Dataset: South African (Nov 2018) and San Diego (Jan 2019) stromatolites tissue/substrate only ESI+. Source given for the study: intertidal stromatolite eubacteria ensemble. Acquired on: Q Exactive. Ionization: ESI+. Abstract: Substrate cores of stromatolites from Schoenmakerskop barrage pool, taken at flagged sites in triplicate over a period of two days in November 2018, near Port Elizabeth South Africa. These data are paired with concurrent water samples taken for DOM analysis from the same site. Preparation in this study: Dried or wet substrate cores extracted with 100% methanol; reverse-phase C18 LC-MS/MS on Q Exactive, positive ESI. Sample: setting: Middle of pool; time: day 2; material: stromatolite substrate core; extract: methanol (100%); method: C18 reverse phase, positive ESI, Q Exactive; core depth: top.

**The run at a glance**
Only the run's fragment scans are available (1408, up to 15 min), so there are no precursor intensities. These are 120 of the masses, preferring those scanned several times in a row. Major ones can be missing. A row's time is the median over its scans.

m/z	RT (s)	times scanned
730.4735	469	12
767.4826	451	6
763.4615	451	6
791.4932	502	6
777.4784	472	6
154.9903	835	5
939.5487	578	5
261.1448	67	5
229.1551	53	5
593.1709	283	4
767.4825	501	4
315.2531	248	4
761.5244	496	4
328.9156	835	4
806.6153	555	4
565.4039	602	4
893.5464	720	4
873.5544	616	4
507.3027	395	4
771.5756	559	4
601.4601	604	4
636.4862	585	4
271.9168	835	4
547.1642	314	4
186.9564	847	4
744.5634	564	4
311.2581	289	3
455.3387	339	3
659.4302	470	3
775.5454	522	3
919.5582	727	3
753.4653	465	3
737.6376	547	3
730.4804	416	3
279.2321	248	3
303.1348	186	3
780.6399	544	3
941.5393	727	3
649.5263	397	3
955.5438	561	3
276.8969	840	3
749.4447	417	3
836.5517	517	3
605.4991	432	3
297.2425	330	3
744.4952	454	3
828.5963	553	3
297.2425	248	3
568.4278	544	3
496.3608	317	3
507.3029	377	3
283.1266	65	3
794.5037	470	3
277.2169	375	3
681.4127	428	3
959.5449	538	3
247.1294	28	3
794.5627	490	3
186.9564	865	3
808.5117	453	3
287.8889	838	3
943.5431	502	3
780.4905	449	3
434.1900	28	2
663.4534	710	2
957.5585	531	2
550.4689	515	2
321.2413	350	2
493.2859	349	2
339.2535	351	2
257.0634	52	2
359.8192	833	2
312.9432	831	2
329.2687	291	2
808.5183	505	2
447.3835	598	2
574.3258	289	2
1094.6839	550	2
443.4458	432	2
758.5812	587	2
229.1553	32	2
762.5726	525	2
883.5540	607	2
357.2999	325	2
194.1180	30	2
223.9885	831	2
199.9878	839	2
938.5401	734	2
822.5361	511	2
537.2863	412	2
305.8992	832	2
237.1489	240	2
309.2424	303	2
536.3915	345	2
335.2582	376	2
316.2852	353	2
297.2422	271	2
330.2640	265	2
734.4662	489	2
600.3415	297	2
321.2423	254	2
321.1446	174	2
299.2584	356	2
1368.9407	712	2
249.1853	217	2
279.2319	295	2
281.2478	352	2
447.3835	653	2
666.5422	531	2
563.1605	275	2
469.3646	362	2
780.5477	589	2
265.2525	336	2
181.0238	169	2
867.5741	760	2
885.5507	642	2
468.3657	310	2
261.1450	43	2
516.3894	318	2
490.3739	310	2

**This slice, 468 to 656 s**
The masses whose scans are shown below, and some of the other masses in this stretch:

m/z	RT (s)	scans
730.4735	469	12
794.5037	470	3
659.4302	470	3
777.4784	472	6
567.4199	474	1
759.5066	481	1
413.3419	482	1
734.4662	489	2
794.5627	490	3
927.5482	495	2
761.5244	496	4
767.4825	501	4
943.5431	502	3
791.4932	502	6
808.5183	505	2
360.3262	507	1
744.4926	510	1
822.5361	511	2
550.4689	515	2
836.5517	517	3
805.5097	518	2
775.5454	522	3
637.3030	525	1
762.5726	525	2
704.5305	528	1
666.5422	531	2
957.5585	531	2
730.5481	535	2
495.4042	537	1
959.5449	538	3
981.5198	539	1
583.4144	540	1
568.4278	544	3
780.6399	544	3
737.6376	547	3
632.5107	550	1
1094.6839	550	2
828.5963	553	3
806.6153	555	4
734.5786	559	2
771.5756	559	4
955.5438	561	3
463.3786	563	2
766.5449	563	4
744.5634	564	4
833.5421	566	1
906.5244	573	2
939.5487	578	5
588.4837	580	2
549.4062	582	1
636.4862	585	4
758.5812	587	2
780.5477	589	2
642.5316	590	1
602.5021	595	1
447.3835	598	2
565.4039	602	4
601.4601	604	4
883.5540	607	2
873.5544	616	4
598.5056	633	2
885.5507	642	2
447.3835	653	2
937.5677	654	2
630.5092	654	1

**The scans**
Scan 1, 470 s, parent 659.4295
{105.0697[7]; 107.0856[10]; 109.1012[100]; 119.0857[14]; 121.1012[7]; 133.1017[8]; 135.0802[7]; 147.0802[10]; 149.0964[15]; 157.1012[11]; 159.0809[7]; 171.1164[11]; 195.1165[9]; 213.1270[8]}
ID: Putatively Fucoxanthin (C42H58O6, [M+H]+): CC(=O)OC1CC(C)(C)C(=C=CC(C)=CC=CC(C)=CC=CC=C(C)C=CC=C(C)C(=O)CC23OC2(C)CC(O)CC3(C)C)C(C)(O)C1.
Peaks:
m/z 213.1270 C15H17O+
m/z 195.1165 C15H15+
m/z 171.1164 C13H15+
m/z 159.0809 C11H11O+
m/z 157.1012 C12H13+
m/z 149.0964 C10H13O+
m/z 147.0802 C10H11O+
m/z 135.0802 C9H11O+
m/z 133.1017 C10H13+
m/z 121.1012 C9H13+
m/z 119.0857 C9H11+
m/z 109.1012 C8H13+
m/z 107.0856 C8H11+
m/z 105.0697 C8H9+

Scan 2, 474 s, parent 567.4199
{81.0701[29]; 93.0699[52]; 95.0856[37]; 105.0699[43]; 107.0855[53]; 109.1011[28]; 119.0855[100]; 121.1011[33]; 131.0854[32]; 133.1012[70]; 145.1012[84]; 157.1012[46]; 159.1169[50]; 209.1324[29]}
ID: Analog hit: Zeaxanthin | CC(C=CC=C(C)C=CC1=C(C)CC(O)CC1(C)C)=CC=CC=C(C)C=CC=C(C)C=CC1=C(C)CC(O)CC1(C)C | [M+H]+ | delta -2.0157 | -H2. Ion C40H55O2+, neutral C40H54O2. Most simply two fewer hydrogens (one more ring or double bond), position undetermined. Treat the relationship as a lead only.
Peaks:
m/z 209.1324 C16H17+
m/z 159.1169 C12H15+
m/z 157.1012 C12H13+
m/z 145.1012 C11H13+
m/z 133.1012 C10H13+
m/z 131.0854 C10H11+
m/z 121.1011 C9H13+
m/z 119.0855 C9H11+
m/z 109.1011 C8H13+
m/z 107.0855 C8H11+
m/z 105.0699 C8H9+
m/z 95.0856 C7H11+
m/z 93.0699 C7H9+

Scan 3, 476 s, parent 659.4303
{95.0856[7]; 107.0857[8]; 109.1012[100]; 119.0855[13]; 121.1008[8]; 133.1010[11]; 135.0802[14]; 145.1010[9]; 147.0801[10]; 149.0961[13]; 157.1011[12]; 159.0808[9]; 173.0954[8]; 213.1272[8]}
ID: [M+H]+ of C42H58O6. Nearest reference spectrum Fucoxanthin, CC1(O)CC(OC(C)=O)CC(C)(C)C1=C=CC(C)=CC=CC(C)=CC=CC=C(C)C=CC=C(C)C(=O)CC12OC1(C)CC(O)CC2(C)C; the fit is partial, so an isomer is as likely. Compound class: Lipids and lipid-like molecules > Prenol lipids.
Peaks:
m/z 213.1272 C15H17O+
m/z 173.0954 C12H13O+
m/z 159.0808 C11H11O+
m/z 157.1011 C12H13+
m/z 149.0961 C10H13O+
m/z 147.0801 C10H11O+
m/z 145.1010 C11H13+
m/z 135.0802 C9H11O+
m/z 133.1010 C10H13+
m/z 121.1008 C9H13+
m/z 119.0855 C9H11+
m/z 109.1012 C8H13+
m/z 107.0857 C8H11+
m/z 95.0856 C7H11+

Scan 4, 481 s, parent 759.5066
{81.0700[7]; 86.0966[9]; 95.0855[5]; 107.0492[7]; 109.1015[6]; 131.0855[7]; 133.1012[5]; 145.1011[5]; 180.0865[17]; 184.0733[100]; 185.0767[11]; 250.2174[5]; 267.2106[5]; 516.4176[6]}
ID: Low-mass fragments fit 131.0855 C10H11+, 109.1015 C8H13+, 107.0492 C7H7O+, 95.0855 C7H11+, 86.0966 C5H12N+, 81.0700 C6H9+. No formula scored well. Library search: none.

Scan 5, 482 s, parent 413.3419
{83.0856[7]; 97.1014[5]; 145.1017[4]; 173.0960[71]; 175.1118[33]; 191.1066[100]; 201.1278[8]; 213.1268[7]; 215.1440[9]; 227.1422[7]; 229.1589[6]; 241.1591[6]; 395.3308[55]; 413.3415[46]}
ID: C28H45O2+; most likely C28H44O2 as [M+H]+. No structure assigned. (p = 0.96).
Ranked candidates for C28H44O2 [M+H]+:
20% CC(C)C(C)CCC(C)C1CCC2C3=C(CCC21C)C1(C)CCC(O)CC1=CC3=O (in silico)
80% not listed
Peaks:
m/z 413.3415 C28H45O2+ (precursor)
m/z 395.3308 C28H43O+
m/z 241.1591 C17H21O+
m/z 229.1589 C16H21O+
m/z 227.1422 C16H19O+
m/z 215.1440 C15H19O+
m/z 213.1268 C15H17O+
m/z 201.1278 C14H17O+
m/z 191.1066 C12H15O2+
m/z 175.1118 C12H15O+
m/z 173.0960 C12H13O+
m/z 145.1017 C11H13+
m/z 97.1014 C7H13+
m/z 83.0856 C6H11+

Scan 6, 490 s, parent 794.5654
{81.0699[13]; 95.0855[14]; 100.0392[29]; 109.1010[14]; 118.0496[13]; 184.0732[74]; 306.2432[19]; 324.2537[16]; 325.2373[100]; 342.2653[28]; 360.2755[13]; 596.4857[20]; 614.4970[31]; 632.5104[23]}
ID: The ion is best explained as C45H81NO8P+.
Peaks:
m/z 596.4857 C42H62NO+
m/z 360.2755 C19H38NO5+
m/z 342.2653 C19H36NO4+
m/z 325.2373 C19H33O4+
m/z 324.2537 C19H34NO3+
m/z 306.2432 C19H32NO2+
m/z 184.0732 C5H15NO4P+
m/z 118.0496 C4H8NO3+
m/z 109.1010 C8H13+
m/z 100.0392 C4H6NO2+
m/z 95.0855 C7H11+
m/z 81.0699 C6H9+

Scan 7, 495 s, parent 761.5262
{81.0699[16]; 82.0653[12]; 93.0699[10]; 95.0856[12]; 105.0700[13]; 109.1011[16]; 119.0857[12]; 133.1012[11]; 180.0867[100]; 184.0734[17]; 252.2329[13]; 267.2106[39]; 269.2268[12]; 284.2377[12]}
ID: Low-mass fragments fit 133.1012 C10H13+, 119.0857 C9H11+, 109.1011 C8H13+, 105.0700 C8H9+, 95.0856 C7H11+, 93.0699 C7H9+, 82.0653 C5H8N+, 81.0699 C6H9+. No formula scored well. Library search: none.

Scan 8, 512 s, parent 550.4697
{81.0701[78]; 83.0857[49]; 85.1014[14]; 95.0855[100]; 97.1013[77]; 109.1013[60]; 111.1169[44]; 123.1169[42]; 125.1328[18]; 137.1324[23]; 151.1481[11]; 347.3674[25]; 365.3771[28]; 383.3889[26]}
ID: C30H64NO7+; most likely C30H60O7 as [M+NH4]+. No structure assigned. (p = 0.97). Likely class: Fatty Acyls.
Peaks:
m/z 383.3889 C25H51O2+
m/z 151.1481 C11H19+
m/z 137.1324 C10H17+
m/z 125.1328 C9H17+
m/z 123.1169 C9H15+
m/z 111.1169 C8H15+
m/z 109.1013 C8H13+
m/z 97.1013 C7H13+
m/z 95.0855 C7H11+
m/z 85.1014 C6H13+
m/z 83.0857 C6H11+
m/z 81.0701 C6H9+

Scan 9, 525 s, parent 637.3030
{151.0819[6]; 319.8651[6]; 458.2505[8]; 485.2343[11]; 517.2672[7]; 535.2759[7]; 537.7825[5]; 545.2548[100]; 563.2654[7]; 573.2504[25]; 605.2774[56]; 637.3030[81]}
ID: C37H41N4O6+; most likely C37H40N4O6 as [M+H]+. No structure assigned. (p = 0.98). Likely class: Tetrapyrroles and derivatives.
Ranked candidates for C37H40N4O6 [M+H]+:
26% C=Cc1c(C)c2cc3nc(c(CC(=O)OC)c4nc(cc5[nH]c(cc1[nH]2)c(C)c5CC)C(C)=C4C(=O)OC)C(=CCC(=O)OC)C3C
3% C=Cc1c(C)c2cc3nc(c(CCC(=O)OC)c4nc(cc5[nH]c(cc1[nH]2)c(C)c5CC)C(C)=C4C(=O)OC)C(CCC(=O)O)=C3C
71% not listed
Peaks:
m/z 637.3030 C37H41N4O6+ (precursor)
m/z 605.2774 C36H37N4O5+
m/z 573.2504 C35H33N4O4+
m/z 563.2654 C34H35N4O4+
m/z 545.2548 C34H33N4O3+

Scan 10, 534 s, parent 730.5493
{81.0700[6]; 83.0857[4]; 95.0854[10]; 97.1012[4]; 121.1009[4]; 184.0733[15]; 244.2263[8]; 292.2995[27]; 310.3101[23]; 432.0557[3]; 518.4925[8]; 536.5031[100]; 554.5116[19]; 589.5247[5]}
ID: Ion formula C40H76NO10+; adduct and structure open. (p = 0.98). Likely class: Sphingolipids.
Peaks:
m/z 536.5031 C34H66NO3+
m/z 518.4925 C34H64NO2+
m/z 310.3101 C20H40NO+
m/z 292.2995 C20H38N+
m/z 244.2263 C14H30NO2+
m/z 97.1012 C7H13+
m/z 95.0854 C7H11+
m/z 81.0700 C6H9+

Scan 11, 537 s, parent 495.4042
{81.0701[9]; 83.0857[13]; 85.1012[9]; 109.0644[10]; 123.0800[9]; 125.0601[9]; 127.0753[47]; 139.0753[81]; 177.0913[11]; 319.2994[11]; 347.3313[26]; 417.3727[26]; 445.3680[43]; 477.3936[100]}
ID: Ion formula C30H55O5+; adduct and structure open. (p = 0.99).
Peaks:
m/z 477.3936 C30H53O4+
m/z 445.3680 C29H49O3+
m/z 417.3727 C28H49O2+
m/z 347.3313 C24H43O+
m/z 319.2994 C22H39O+
m/z 177.0913 C11H13O2+
m/z 139.0753 C8H11O2+
m/z 127.0753 C7H11O2+
m/z 125.0601 C7H9O2+
m/z 123.0800 C8H11O+
m/z 109.0644 C7H9O+
m/z 85.1012 C6H13+
m/z 83.0857 C6H11+
m/z 81.0701 C6H9+

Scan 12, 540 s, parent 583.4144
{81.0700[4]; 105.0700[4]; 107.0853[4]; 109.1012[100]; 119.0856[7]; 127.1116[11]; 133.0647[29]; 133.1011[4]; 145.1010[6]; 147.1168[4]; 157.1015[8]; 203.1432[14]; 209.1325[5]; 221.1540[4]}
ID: Ion formula C40H55O3+; adduct and structure open. (p = 1.00). Likely class: Prenol lipids.
Peaks:
m/z 209.1325 C16H17+
m/z 203.1432 C14H19O+
m/z 157.1015 C12H13+
m/z 145.1010 C11H13+
m/z 133.1011 C10H13+
m/z 133.0647 C9H9O+
m/z 127.1116 C8H15O+
m/z 119.0856 C9H11+
m/z 109.1012 C8H13+

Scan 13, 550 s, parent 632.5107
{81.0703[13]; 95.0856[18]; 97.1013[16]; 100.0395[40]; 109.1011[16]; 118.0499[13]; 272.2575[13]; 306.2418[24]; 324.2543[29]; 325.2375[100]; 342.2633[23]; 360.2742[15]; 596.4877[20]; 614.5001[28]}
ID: C35H70NO8+; most likely C35H69NO8 as [M+H]+. No structure assigned. (p = 0.92).
Peaks:
m/z 614.5001 C35H68NO7+
m/z 596.4877 C35H66NO6+
m/z 360.2742 C19H38NO5+
m/z 342.2633 C19H36NO4+
m/z 325.2375 C19H33O4+
m/z 324.2543 C19H34NO3+
m/z 306.2418 C19H32NO2+
m/z 272.2575 C16H34NO2+
m/z 118.0499 C4H8NO3+
m/z 109.1011 C8H13+
m/z 100.0395 C4H6NO2+
m/z 97.1013 C7H13+
m/z 95.0856 C7H11+
m/z 81.0703 C6H9+

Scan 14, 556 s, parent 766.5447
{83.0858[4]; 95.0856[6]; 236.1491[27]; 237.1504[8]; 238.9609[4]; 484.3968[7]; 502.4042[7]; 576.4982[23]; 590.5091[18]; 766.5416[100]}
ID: Tentatively CCCCCC=CCCCCCCCCCC(O)C(COC1OC(C(=O)O)C(O)C(O)C1O)NC(=O)C(O)CCCCCCCCCCCCCC or a related isomer (C41H77NO10, [M+Na]+). (p = 0.52). Likely class: Sphingolipids. Another ion of the same compound would help confirm this.
Peaks:
m/z 766.5416 C41H77NNaO10+ (precursor)
m/z 484.3968 C26H55NNaO5+
m/z 236.1491 C10H22NO5+
m/z 95.0856 C7H11+
m/z 83.0858 C6H11+

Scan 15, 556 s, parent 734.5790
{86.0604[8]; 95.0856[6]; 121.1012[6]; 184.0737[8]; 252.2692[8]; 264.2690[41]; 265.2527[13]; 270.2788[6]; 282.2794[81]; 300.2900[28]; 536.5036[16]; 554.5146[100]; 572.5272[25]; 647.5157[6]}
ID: C40H80NO10+; most likely C40H79NO10 as [M+H]+. No structure assigned. (p = 0.99). Likely class: Sphingolipids.
Peaks:
m/z 572.5272 C34H70NO5+
m/z 554.5146 C34H68NO4+
m/z 536.5036 C34H66NO3+
m/z 300.2900 C18H38NO2+
m/z 282.2794 C18H36NO+
m/z 270.2788 C17H36NO+
m/z 265.2527 C18H33O+
m/z 264.2690 C18H34N+
m/z 252.2692 C17H34N+
m/z 121.1012 C9H13+
m/z 95.0856 C7H11+
m/z 86.0604 C4H8NO+

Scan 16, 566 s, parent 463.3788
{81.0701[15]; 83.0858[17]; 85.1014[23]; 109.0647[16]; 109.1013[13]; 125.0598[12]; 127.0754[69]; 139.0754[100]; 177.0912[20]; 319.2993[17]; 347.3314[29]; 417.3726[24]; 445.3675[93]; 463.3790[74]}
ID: Ion formula C29H51O4+; adduct and structure open. (p = 0.99).
Peaks:
m/z 463.3790 C29H51O4+ (precursor)
m/z 445.3675 C29H49O3+
m/z 417.3726 C28H49O2+
m/z 347.3314 C24H43O+
m/z 319.2993 C22H39O+
m/z 177.0912 C11H13O2+
m/z 139.0754 C8H11O2+
m/z 127.0754 C7H11O2+
m/z 125.0598 C7H9O2+
m/z 109.1013 C8H13+
m/z 109.0647 C7H9O+
m/z 85.1014 C6H13+
m/z 83.0858 C6H11+
m/z 81.0701 C6H9+

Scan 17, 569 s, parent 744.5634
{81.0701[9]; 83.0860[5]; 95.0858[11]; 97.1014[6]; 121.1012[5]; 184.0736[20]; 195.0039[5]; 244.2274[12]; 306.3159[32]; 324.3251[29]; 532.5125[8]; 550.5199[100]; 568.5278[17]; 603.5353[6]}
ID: This mass peaks at the same time as that of scan 14, and together they fit one molecule, C41H77NO10, as [M+Na]+ there and [M+H]+ here. The ion is then C41H78NO10+.
Ranked candidates for C41H77NO10 [M+H]+:
50% CCCCCCCCCCCCC(O)C(=O)NC(COC1OC(C(=O)O)C(O)C(O)C1O)C(O)CCCCCCCCCC1CC1CCCCCC
50% not listed
Peaks:
m/z 603.5353 C39H71O4+
m/z 568.5278 C35H70NO4+
m/z 550.5199 C35H68NO3+
m/z 324.3251 C21H42NO+
m/z 306.3159 C21H40N+
m/z 244.2274 C14H30NO2+
m/z 121.1012 C9H13+
m/z 97.1014 C7H13+
m/z 95.0858 C7H11+
m/z 83.0860 C6H11+
m/z 81.0701 C6H9+

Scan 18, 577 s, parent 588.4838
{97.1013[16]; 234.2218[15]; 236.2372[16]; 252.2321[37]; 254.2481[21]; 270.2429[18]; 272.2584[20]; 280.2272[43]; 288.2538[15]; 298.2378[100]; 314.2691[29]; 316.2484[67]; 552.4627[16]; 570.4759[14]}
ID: C33H66NO7+; most likely C33H65NO7 as [M+H]+. No structure assigned. (p = 0.97).
Peaks:
m/z 552.4627 C33H62NO5+
m/z 316.2484 C17H34NO4+
m/z 314.2691 C18H36NO3+
m/z 298.2378 C17H32NO3+
m/z 288.2538 C16H34NO3+
m/z 280.2272 C17H30NO2+
m/z 272.2584 C16H34NO2+
m/z 270.2429 C16H32NO2+
m/z 254.2481 C16H32NO+
m/z 252.2321 C16H30NO+
m/z 236.2372 C16H30N+
m/z 234.2218 C16H28N+
m/z 97.1013 C7H13+

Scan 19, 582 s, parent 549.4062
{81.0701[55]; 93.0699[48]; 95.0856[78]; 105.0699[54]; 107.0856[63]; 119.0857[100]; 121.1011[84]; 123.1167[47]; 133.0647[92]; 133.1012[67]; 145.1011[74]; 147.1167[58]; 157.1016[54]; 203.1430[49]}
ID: Best ion formula, uncertain: C40H53O+. (p = 0.76).
Peaks:
m/z 203.1430 C14H19O+
m/z 157.1016 C12H13+
m/z 147.1167 C11H15+
m/z 145.1011 C11H13+
m/z 133.1012 C10H13+
m/z 133.0647 C9H9O+
m/z 123.1167 C9H15+
m/z 121.1011 C9H13+
m/z 119.0857 C9H11+
m/z 107.0856 C8H11+
m/z 105.0699 C8H9+
m/z 95.0856 C7H11+
m/z 93.0699 C7H9+
m/z 81.0701 C6H9+

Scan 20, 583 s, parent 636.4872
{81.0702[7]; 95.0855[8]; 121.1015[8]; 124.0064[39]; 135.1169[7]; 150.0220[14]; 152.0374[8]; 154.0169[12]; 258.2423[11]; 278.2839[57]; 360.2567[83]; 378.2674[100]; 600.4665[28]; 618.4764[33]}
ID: C34H70NO7S+; most likely C34H69NO7S as [M+H]+. No structure assigned. (p = 0.77).
Peaks:
m/z 618.4764 C34H68NO6S+
m/z 600.4665 C34H66NO5S+
m/z 378.2674 C19H40NO4S+
m/z 360.2567 C19H38NO3S+
m/z 278.2839 C19H36N+
m/z 258.2423 C15H32NO2+
m/z 154.0169 C3H8NO4S+
m/z 152.0374 C4H10NO3S+
m/z 150.0220 C4H8NO3S+
m/z 135.1169 C10H15+
m/z 124.0064 C2H6NO3S+
m/z 121.1015 C9H13+
m/z 95.0855 C7H11+
m/z 81.0702 C6H9+

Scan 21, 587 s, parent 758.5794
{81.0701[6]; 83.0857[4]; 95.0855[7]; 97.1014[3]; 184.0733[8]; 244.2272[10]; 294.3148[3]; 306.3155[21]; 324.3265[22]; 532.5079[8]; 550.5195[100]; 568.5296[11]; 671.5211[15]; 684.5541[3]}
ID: Best formula C42H79NO10 as [M+H]+; not identified further.
Peaks:
m/z 568.5296 C35H70NO4+
m/z 550.5195 C35H68NO3+
m/z 532.5079 C35H66NO2+
m/z 324.3265 C21H42NO+
m/z 306.3155 C21H40N+
m/z 244.2272 C14H30NO2+
m/z 95.0855 C7H11+
m/z 81.0701 C6H9+

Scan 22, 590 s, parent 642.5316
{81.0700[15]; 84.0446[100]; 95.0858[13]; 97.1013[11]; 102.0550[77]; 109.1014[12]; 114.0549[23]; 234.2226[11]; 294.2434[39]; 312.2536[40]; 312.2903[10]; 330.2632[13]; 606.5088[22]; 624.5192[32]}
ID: Ion formula C37H72NO7+; adduct and structure open. (p = 0.98).
Peaks:
m/z 624.5192 C37H70NO6+
m/z 606.5088 C37H68NO5+
m/z 330.2632 C18H36NO4+
m/z 312.2903 C19H38NO2+
m/z 312.2536 C18H34NO3+
m/z 294.2434 C18H32NO2+
m/z 234.2226 C16H28N+
m/z 114.0549 C5H8NO2+
m/z 109.1014 C8H13+
m/z 102.0550 C4H8NO2+
m/z 97.1013 C7H13+
m/z 95.0858 C7H11+
m/z 84.0446 C4H6NO+
m/z 81.0700 C6H9+

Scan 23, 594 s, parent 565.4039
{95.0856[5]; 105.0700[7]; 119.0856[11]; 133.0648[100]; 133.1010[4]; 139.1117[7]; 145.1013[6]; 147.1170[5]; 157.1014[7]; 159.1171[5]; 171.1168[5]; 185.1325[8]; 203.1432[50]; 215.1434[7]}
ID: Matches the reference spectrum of Canthaxanthin (Euglenanone). Formula C40H52O2, ion [M+H]+, structure C(C=CC(C)=CC=CC=C(C)C=CC=C(C)C=CC1=C(C)C(=O)CCC1(C)C)=C(C)C=CC1=C(C)C(=O)CCC1(C)C. (Prenol lipids).
Peaks:
m/z 215.1434 C15H19O+
m/z 203.1432 C14H19O+
m/z 185.1325 C14H17+
m/z 171.1168 C13H15+
m/z 159.1171 C12H15+
m/z 157.1014 C12H13+
m/z 147.1170 C11H15+
m/z 145.1013 C11H13+
m/z 139.1117 C9H15O+
m/z 133.1010 C10H13+
m/z 133.0648 C9H9O+
m/z 119.0856 C9H11+
m/z 105.0700 C8H9+
m/z 95.0856 C7H11+

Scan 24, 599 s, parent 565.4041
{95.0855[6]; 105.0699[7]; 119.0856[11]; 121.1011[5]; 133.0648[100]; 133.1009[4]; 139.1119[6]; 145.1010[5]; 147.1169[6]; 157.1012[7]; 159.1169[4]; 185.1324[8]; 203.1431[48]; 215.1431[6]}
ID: Level 2: Canthaxanthin (Euglenanone) | C40H52O2 | [M+H]+ | CC(C=CC=C(C)C=CC1=C(C)C(=O)CCC1(C)C)=CC=CC=C(C)C=CC=C(C)C=CC1=C(C)C(=O)CCC1(C)C. Belongs to Lipids and lipid-like molecules / Prenol lipids.
Peaks:
m/z 215.1431 C15H19O+
m/z 203.1431 C14H19O+ from *C=C(C)C=CC1=C(C)C(=O)CCC1(C)C
m/z 185.1324 C14H17+
m/z 159.1169 C12H15+
m/z 157.1012 C12H13+
m/z 147.1169 C11H15+
m/z 145.1010 C11H13+
m/z 139.1119 C9H15O+ from *C1=C(C)C(=O)CCC1(C)C
m/z 133.1009 C10H13+
m/z 133.0648 C9H9O+
m/z 121.1011 C9H13+
m/z 119.0856 C9H11+
m/z 105.0699 C8H9+
m/z 95.0855 C7H11+

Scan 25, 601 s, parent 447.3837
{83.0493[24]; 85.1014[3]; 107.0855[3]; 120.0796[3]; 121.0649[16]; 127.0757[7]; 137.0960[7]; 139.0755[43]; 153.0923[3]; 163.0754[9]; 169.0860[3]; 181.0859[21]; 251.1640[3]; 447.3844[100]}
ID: Ion formula C29H51O3+; adduct and structure open. (p = 1.00).
Peaks:
m/z 447.3844 C29H51O3+ (precursor)
m/z 251.1640 C15H23O3+
m/z 181.0859 C10H13O3+
m/z 169.0860 C9H13O3+
m/z 163.0754 C10H11O2+
m/z 139.0755 C8H11O2+
m/z 137.0960 C9H13O+
m/z 127.0757 C7H11O2+
m/z 121.0649 C8H9O+
m/z 107.0855 C8H11+
m/z 85.1014 C6H13+
m/z 83.0493 C5H7O+

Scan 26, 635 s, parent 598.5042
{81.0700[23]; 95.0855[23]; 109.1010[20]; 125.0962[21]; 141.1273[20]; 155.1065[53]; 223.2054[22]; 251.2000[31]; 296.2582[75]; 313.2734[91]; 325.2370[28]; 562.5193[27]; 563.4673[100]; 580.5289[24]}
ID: Ion formula C35H68NO6+; adduct and structure open. (p = 0.96). Likely class: Glycerolipids.
Peaks:
m/z 563.4673 C35H63O5+
m/z 325.2370 C19H33O4+
m/z 313.2734 C19H37O3+
m/z 296.2582 C18H34NO2+
m/z 251.2000 C16H27O2+
m/z 223.2054 C15H27O+
m/z 155.1065 C9H15O2+
m/z 141.1273 C9H17O+
m/z 125.0962 C8H13O+
m/z 109.1010 C8H13+
m/z 95.0855 C7H11+
m/z 81.0700 C6H9+

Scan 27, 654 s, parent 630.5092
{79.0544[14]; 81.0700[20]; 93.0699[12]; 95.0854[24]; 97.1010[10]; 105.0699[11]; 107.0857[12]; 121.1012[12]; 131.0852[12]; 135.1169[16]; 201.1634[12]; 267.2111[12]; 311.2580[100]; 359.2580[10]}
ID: C39H64O5, [M+NH4]+: DG 16:1_20:5 or an isomer (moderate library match). Belongs to diacylglycerol.
Peaks:
m/z 359.2580 C23H35O3+
m/z 311.2580 C19H35O3+
m/z 267.2111 C20H27+
m/z 201.1634 C15H21+
m/z 135.1169 C10H15+
m/z 131.0852 C10H11+
m/z 121.1012 C9H13+
m/z 107.0857 C8H11+
m/z 105.0699 C8H9+
m/z 97.1010 C7H13+
m/z 95.0854 C7H11+
m/z 93.0699 C7H9+

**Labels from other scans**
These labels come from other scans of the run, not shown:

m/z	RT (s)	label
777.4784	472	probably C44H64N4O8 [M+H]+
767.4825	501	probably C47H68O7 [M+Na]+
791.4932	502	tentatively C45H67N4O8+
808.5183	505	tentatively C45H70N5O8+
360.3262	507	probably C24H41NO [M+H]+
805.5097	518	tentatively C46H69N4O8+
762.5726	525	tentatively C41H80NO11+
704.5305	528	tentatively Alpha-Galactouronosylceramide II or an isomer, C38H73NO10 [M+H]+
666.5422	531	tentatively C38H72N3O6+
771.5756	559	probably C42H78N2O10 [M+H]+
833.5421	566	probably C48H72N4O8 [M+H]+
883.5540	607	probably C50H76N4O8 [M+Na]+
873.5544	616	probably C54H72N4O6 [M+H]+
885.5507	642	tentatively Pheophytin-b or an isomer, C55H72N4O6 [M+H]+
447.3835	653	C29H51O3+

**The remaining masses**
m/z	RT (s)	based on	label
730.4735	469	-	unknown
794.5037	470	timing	probably [M+NH4]+ of the molecule that gives 777.4784 (C44H64N4O8)
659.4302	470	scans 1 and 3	putatively Fucoxanthin, C42H58O6 [M+H]+
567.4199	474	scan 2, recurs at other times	probably C40H54O2 [M+H]+ (perhaps background, or a peak's tail)
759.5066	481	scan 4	unknown
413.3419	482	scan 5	probably C28H44O2 [M+H]+
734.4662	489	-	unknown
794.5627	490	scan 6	C45H81NO8P+
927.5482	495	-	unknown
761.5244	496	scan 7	unknown
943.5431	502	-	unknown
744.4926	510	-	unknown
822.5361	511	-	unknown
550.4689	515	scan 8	probably C30H60O7 [M+NH4]+
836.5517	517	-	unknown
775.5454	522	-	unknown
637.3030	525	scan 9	probably C37H40N4O6 [M+H]+
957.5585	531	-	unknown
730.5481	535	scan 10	C40H76NO10+
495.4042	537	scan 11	C30H55O5+
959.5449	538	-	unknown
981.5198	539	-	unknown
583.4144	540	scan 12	C40H55O3+
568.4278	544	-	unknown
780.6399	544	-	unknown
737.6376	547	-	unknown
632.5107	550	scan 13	probably C35H69NO8 [M+H]+
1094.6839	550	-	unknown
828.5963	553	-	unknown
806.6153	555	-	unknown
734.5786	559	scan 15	probably C40H79NO10 [M+H]+
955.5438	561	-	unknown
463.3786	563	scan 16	C29H51O4+
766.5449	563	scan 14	tentatively CCCCCC=CCCCCCCCCCC(O)C(COC1OC(C(=O)O)C(O)C(O)C1O)NC(=O)C(O)CCCCCCCCCCCCCC or an isomer, C41H77NO10 [M+Na]+
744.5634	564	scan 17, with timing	probably [M+H]+ of the molecule that gives 766.5449 (C41H77NO10)
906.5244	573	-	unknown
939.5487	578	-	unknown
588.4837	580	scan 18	probably C33H65NO7 [M+H]+
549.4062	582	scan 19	tentatively C40H53O+
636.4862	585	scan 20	probably C34H69NO7S [M+H]+
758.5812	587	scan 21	probably C42H79NO10 [M+H]+
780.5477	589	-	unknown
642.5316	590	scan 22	C37H72NO7+
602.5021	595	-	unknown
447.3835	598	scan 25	C29H51O3+
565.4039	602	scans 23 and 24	putatively Canthaxanthin (Euglenanone), C40H52O2 [M+H]+
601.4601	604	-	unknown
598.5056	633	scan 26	C35H68NO6+
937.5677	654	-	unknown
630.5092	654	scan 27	tentatively DG 16:1_20:5 or an isomer, C39H64O5 [M+NH4]+

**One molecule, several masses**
- At 472 s, 2 masses probably come from one molecule, C44H64N4O8: 777.4784 [M+H]+ and 794.5037 [M+NH4]+.
- At 563 s, 2 masses probably come from one molecule, tentatively CCCCCC=CCCCCCCCCCC(O)C(COC1OC(C(=O)O)C(O)C(O)C1O)NC(=O)C(O)CCCCCCCCCCCCCC or an isomer (C41H77NO10): 766.5449 [M+Na]+ and 744.5634 [M+H]+.